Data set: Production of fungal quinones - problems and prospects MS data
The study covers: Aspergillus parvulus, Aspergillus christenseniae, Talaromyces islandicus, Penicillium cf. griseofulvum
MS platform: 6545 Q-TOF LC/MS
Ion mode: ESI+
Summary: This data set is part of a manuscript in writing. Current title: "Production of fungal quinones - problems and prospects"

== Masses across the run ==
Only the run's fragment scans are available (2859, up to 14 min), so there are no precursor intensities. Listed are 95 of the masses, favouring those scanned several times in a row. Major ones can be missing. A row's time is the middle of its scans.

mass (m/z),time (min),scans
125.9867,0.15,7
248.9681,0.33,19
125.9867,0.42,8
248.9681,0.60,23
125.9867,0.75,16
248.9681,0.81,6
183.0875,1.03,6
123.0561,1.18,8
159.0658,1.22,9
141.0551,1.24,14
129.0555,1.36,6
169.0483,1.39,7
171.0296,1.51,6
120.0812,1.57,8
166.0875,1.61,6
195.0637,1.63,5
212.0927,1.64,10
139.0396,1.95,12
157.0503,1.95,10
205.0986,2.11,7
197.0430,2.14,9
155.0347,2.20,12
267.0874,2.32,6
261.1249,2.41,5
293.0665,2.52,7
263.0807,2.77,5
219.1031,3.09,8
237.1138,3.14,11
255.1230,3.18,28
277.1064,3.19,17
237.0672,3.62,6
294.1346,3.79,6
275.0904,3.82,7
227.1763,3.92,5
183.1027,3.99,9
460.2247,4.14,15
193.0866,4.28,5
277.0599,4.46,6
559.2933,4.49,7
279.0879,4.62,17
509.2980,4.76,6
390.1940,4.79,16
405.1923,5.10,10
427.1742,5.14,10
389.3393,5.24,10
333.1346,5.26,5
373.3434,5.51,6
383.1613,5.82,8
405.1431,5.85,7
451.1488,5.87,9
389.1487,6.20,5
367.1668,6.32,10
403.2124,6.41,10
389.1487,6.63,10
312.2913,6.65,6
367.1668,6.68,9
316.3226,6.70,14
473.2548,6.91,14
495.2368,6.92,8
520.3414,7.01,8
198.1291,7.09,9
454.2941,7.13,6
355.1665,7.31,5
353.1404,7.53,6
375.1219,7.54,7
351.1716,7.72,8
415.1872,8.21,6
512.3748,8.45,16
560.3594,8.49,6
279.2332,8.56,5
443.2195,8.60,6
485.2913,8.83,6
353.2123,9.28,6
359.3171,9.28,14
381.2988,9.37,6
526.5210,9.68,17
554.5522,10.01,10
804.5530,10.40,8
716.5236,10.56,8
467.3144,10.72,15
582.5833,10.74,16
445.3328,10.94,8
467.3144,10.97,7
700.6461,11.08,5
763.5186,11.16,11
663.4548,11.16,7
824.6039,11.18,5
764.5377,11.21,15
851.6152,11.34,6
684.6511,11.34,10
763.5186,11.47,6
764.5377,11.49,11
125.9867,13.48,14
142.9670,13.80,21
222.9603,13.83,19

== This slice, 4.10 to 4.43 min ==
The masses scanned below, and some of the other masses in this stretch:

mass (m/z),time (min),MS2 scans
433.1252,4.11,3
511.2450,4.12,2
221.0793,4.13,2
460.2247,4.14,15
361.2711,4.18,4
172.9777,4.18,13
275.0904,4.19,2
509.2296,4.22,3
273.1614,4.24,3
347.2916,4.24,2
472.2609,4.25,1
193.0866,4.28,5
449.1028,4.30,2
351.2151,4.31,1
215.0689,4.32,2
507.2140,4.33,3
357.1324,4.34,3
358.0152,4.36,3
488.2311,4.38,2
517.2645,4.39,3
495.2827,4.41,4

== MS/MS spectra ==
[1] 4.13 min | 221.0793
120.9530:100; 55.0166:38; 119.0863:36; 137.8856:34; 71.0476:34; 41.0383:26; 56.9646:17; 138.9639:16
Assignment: Low-mass fragments fit 119.0863 C9H11+, 55.0166 C3H3O+, 41.0383 C3H5+. No confident formula. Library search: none.

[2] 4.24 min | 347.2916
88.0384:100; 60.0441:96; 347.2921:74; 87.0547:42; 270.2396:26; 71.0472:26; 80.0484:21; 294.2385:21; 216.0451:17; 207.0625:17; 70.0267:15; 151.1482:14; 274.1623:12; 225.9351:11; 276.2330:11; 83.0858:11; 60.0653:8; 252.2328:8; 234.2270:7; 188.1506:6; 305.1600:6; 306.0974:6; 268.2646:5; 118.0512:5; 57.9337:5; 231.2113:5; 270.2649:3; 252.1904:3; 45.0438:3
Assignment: Ion C18H39N2O4+, likely [M+H]+ of C18H38N2O4; structure open. Estimated probability 0.89.
Peak formulas, by exact mass:
- m/z 347.2921 C18H39N2O4+ (precursor)
- m/z 276.2330 C18H30NO+
- m/z 268.2646 C17H34NO+ (CH5NO3 lost)
- m/z 252.2328 C16H30NO+
- m/z 231.2113 C17H27+
- m/z 151.1482 C11H19+
- m/z 88.0384 C3H6NO2+
- m/z 87.0547 C3H7N2O+
- m/z 83.0858 C6H11+
- m/z 80.0484 C5H6N+
- m/z 60.0441 C2H6NO+

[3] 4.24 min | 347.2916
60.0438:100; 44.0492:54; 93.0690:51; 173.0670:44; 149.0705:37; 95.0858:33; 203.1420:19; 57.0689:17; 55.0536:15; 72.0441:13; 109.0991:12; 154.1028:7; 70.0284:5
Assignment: Ion C18H39N2O4+, likely [M+NH4]+ of C18H35NO4; structure open. Estimated probability 0.71.
Ranked candidates for C18H35NO4 [M+NH4]+:
- Ser-C15:0, CCCCCCCCCCCCCCC(=O)NC(CO)C(=O)O (in silico), p=0.11
- methyl 3-hydroxy-2-(tetradecanoylamino)propanoate, CCCCCCCCCCCCCC(=O)NC(CO)C(=O)OC, p=0.06
- something else, p=0.83
Peak formulas, by exact mass:
- m/z 95.0858 C7H11+
- m/z 93.0690 C7H9+
- m/z 72.0441 C3H6NO+
- m/z 70.0284 C3H4NO+
- m/z 60.0438 C2H6NO+
- m/z 57.0689 C4H9+
- m/z 55.0536 C4H7+
- m/z 44.0492 C2H6N+

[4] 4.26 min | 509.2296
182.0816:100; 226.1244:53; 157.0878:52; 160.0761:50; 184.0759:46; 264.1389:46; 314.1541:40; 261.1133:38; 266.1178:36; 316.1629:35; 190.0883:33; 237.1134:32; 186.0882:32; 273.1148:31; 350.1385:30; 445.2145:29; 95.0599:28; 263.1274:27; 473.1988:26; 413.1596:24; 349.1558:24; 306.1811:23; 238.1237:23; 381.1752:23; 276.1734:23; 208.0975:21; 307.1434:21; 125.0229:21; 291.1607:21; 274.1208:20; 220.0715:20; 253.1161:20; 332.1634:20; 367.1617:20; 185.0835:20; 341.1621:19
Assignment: Low-mass fragments fit 95.0599 C5H7N2+. No confident formula. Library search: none.

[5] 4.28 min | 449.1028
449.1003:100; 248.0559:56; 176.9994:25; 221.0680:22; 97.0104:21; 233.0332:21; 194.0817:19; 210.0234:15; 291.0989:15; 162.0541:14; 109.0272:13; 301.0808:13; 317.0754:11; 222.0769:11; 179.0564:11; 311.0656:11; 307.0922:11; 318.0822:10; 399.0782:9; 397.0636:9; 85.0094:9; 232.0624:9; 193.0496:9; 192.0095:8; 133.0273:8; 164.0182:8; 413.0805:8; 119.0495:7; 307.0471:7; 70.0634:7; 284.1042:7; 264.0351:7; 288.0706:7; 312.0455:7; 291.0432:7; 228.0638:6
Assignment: Ion C20H21N2O8S+, likely [M+H]+ of C20H20N2O8S; structure open. This scan alone may not settle the call. Estimated probability 0.88.
Ranked candidates for C20H20N2O8S [M+H]+:
- Aspergillazine A, COc1ccc2cc(NC(=O)C34CC5(O)C(C=CC(O)C5ON3)S4)c(=O)oc2c1OC, p=0.24
- COc1ccc2cc(NC(=O)C3=NOC4C(O)C=CC(S)C4(O)C3)c(=O)oc2c1OC, p=0.09
- something else, p=0.67
Peak formulas, by exact mass:
- m/z 449.1003 C20H21N2O8S+ (precursor)
- m/z 413.0805 C20H17N2O6S+ (2 H2O lost)
- m/z 399.0782 C19H15N2O8+
- m/z 312.0455 C17H12O4S+•
- m/z 311.0656 C16H11N2O5+ (C4H10O3S lost)
- m/z 307.0922 C14H15N2O6+ (C6H6O2S lost)
- m/z 307.0471 C11H15O8S+ (C9H6N2 lost)
- m/z 301.0808 C15H13N2O5+ (C5H8O3S lost)
- m/z 291.0432 C13H11N2O4S+ (C7H10O4 lost)
- m/z 288.0706 C11H14NO8+ (C9H7NS lost)
- m/z 284.1042 C17H16O4+•
- m/z 248.0559 C12H10NO5+
- m/z 232.0624 C9H14NO4S+
- m/z 228.0638 C13H10NO3+
- m/z 222.0769 C11H12NO4+
- m/z 221.0680 C11H11NO4+•
- m/z 210.0234 C5H8NO8+
- m/z 194.0817 C10H12NO3+
- m/z 193.0496 C10H9O4+
- m/z 192.0095 C9H6NO2S+
- m/z 179.0564 C9H9NO3+•
- m/z 176.9994 C9H5O2S+
- m/z 164.0182 C4H6NO6+
- m/z 162.0541 C9H8NO2+
- m/z 133.0273 C8H5O2+
- m/z 119.0495 C8H7O+
- m/z 109.0272 C6H5O2+
- m/z 97.0104 C5H5S+
- m/z 85.0094 C4H5S+

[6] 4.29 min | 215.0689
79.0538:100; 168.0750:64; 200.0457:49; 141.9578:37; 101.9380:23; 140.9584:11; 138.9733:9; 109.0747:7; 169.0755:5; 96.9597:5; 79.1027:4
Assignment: Ion formula probably C6H16O6P+. This scan alone may not settle the call.

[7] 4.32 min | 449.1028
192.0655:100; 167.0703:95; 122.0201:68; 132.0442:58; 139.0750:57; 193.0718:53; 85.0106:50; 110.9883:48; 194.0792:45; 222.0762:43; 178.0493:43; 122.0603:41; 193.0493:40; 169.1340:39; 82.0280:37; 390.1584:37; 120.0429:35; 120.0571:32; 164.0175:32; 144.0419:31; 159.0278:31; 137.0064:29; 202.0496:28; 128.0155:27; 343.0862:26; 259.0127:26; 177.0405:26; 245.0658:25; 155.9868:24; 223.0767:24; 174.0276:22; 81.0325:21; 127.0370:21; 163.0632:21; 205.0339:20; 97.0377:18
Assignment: Ion C20H21N2O8S+, likely [M+H]+ of C20H20N2O8S; structure open. This scan alone may not settle the call. Estimated probability 0.88.
Ranked candidates for C20H20N2O8S [M+H]+:
- Aspergillazine A, COc1ccc2cc(NC(=O)C34CC5(O)C(C=CC(O)C5ON3)S4)c(=O)oc2c1OC, p=0.24
- COc1ccc2cc(NC(=O)C3=NOC4C(O)C=CC(S)C4(O)C3)c(=O)oc2c1OC, p=0.09
- something else, p=0.67
Peak formulas, by exact mass:
- m/z 343.0862 C18H17NO4S+•
- m/z 259.0127 C9H9NO6S+•
- m/z 245.0658 C10H13O7+
- m/z 223.0767 C12H15O2S+
- m/z 222.0762 C11H12NO4+
- m/z 205.0339 C7H9O7+
- m/z 202.0496 C11H8NO3+
- m/z 194.0792 C10H12NO3+
- m/z 193.0718 C10H11NO3+•
- m/z 193.0493 C10H9O4+
- m/z 192.0655 C10H10NO3+
- m/z 178.0493 C9H8NO3+
- m/z 177.0405 C9H7NO3+•
- m/z 174.0276 C5H6N2O5+•
- m/z 167.0703 C9H11O3+
- m/z 164.0175 C4H6NO6+
- m/z 163.0632 C9H9NO2+•
- m/z 159.0278 C6H7O5+
- m/z 155.9868 C6H4O3S+•
- m/z 139.0750 C8H11O2+
- m/z 132.0442 C8H6NO+
- m/z 128.0155 C5H6NOS+
- m/z 122.0603 C7H8NO+
- m/z 120.0571 C8H8O+•
- m/z 120.0429 C7H6NO+
- m/z 110.9883 C5H3OS+
- m/z 85.0106 C4H5S+
- m/z 82.0280 C4H4NO+
- m/z 81.0325 C5H5O+

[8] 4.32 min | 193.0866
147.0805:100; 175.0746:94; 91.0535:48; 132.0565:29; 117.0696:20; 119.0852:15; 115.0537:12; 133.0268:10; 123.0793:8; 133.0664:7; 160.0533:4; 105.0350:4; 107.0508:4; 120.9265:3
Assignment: Ion C11H13O3+, likely [M+H]+ of C11H12O3; structure open. Estimated probability 0.99.
Peak formulas, by exact mass:
- m/z 175.0746 C11H11O2+ (H2O lost)
- m/z 147.0805 C10H11O+ (CH2O2 lost)
- m/z 133.0268 C8H5O2+ (C3H8O lost)
- m/z 132.0565 C9H8O+•
- m/z 123.0793 C8H11O+ (C3H2O2 lost)
- m/z 119.0852 C9H11+ (C2H2O3 lost)
- m/z 117.0696 C9H9+ (C2H4O3 lost)
- m/z 115.0537 C9H7+ (C2H6O3 lost)
- m/z 91.0535 C7H7+ (C4H6O3 lost)

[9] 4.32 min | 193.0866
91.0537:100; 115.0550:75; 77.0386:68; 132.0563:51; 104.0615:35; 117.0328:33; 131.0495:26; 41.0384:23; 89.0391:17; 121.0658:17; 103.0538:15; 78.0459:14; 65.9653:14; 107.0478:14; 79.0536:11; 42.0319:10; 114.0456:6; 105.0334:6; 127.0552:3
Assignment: Composition C11H13O3+; not identified further. Estimated probability 1.00.
Peak formulas, by exact mass:
- m/z 132.0563 C9H8O+•
- m/z 131.0495 C9H7O+ (C2H6O2 lost)
- m/z 117.0328 C8H5O+ (C3H8O2 lost)
- m/z 115.0550 C9H7+ (C2H6O3 lost)
- m/z 107.0478 C7H7O+ (C4H6O2 lost)
- m/z 105.0334 C7H5O+ (C4H8O2 lost)
- m/z 104.0615 C8H8+•
- m/z 103.0538 C8H7+ (C3H6O3 lost)
- m/z 91.0537 C7H7+ (C4H6O3 lost)
- m/z 89.0391 C7H5+ (C4H8O3 lost)
- m/z 79.0536 C6H7+ (C5H6O3 lost)
- m/z 78.0459 C6H6+•
- m/z 77.0386 C6H5+ (C5H8O3 lost)
- m/z 41.0384 C3H5+ (C8H8O3 lost)

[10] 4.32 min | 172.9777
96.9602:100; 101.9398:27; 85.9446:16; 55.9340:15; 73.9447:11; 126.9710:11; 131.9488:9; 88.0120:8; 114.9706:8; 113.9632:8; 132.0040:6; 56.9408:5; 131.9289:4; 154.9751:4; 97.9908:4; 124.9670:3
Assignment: Likely inorganic or metal-containing ion. Estimated probability 0.80.

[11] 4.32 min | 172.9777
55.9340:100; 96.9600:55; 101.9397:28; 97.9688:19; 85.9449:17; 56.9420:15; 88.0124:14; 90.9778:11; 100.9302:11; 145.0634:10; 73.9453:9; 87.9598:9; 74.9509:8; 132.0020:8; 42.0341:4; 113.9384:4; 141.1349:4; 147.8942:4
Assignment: Likely inorganic or metal-containing ion. Estimated probability 0.80.

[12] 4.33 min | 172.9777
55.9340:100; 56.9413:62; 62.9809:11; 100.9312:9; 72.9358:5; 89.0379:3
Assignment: Likely inorganic or metal-containing ion. Estimated probability 0.80.

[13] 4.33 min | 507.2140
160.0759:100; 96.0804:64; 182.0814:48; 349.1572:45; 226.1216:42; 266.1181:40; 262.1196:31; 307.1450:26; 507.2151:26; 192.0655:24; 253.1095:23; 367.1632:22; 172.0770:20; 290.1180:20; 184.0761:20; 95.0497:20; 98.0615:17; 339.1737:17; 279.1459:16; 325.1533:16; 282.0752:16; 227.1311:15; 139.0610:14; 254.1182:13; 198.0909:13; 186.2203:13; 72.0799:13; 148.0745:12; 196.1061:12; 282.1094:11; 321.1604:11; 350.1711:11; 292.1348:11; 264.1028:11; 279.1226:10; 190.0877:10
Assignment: Low-mass fragments fit 96.0804 C6H10N+, 95.0497 C6H7O+, 72.0799 C4H10N+. No confident formula. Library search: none.

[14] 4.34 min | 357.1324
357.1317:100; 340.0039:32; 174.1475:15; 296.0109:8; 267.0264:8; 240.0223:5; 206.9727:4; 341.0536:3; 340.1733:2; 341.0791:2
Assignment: Composition C18H22NaO6+; not identified further. Another ion of the same compound would help confirm this.

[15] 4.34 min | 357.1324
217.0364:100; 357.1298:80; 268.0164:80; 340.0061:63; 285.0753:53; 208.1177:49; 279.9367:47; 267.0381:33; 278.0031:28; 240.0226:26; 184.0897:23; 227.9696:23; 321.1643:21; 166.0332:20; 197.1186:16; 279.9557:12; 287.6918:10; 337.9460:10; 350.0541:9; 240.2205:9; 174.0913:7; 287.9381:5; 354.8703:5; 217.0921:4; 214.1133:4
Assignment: Ion formula probably C18H22NaO6+. Another ion of the same compound would help confirm this. Some main peaks are unassigned, so the spectrum may be mixed.

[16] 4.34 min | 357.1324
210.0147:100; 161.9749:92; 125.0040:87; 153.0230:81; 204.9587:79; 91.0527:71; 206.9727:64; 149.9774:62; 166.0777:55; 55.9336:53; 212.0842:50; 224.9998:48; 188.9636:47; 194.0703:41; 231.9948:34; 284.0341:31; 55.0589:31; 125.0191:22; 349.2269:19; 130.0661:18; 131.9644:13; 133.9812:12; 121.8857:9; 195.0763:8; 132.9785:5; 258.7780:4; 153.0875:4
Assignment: Composition C18H22NaO6+; not identified further. Another ion of the same compound would help confirm this. Some main peaks are unassigned, so the spectrum may be mixed.

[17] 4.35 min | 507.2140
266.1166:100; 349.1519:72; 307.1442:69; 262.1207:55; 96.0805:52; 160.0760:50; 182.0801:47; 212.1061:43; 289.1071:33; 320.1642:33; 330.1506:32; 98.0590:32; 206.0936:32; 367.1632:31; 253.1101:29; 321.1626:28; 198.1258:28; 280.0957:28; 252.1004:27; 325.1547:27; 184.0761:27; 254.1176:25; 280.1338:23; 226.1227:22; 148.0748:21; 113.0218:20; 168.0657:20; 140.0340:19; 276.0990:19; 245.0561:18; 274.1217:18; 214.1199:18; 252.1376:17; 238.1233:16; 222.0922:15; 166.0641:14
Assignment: Low-mass fragments fit 140.0340 C6H6NO3+, 96.0805 C6H10N+. No confident formula. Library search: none.

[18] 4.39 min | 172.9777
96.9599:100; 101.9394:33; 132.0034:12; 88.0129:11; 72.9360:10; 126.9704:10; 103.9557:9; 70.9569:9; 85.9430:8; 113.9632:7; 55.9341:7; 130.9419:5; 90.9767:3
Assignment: Likely inorganic or metal-containing ion. Estimated probability 0.80.

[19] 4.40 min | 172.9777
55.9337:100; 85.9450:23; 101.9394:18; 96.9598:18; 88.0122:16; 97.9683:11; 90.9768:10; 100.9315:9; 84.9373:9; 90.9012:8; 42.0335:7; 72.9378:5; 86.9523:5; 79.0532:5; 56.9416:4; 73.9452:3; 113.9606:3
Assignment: Likely inorganic or metal-containing ion. Estimated probability 0.80.

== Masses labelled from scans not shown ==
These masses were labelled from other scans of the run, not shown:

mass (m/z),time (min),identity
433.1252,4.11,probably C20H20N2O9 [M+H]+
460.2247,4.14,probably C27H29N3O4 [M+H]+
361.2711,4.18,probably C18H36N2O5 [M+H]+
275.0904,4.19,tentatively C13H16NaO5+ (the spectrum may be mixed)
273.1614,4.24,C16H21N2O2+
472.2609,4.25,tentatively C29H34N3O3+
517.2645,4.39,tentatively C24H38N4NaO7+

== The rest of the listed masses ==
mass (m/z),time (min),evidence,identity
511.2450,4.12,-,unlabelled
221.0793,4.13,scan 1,unlabelled
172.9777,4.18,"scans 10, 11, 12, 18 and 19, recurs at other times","probably an inorganic or metal-containing ion (perhaps background, or a peak's tail)"
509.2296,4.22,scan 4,unlabelled
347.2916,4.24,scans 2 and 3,probably C18H38N2O4 [M+H]+
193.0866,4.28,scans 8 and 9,probably C11H12O3 [M+H]+
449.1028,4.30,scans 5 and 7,probably C20H20N2O8S [M+H]+
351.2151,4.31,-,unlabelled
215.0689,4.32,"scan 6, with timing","tentatively C6H16O6P+, though it may just be [M+Na]+ of the molecule that gives 193.0866 (C11H12O3)"
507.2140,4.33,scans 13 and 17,unlabelled
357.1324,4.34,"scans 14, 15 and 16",probably C18H22NaO6+
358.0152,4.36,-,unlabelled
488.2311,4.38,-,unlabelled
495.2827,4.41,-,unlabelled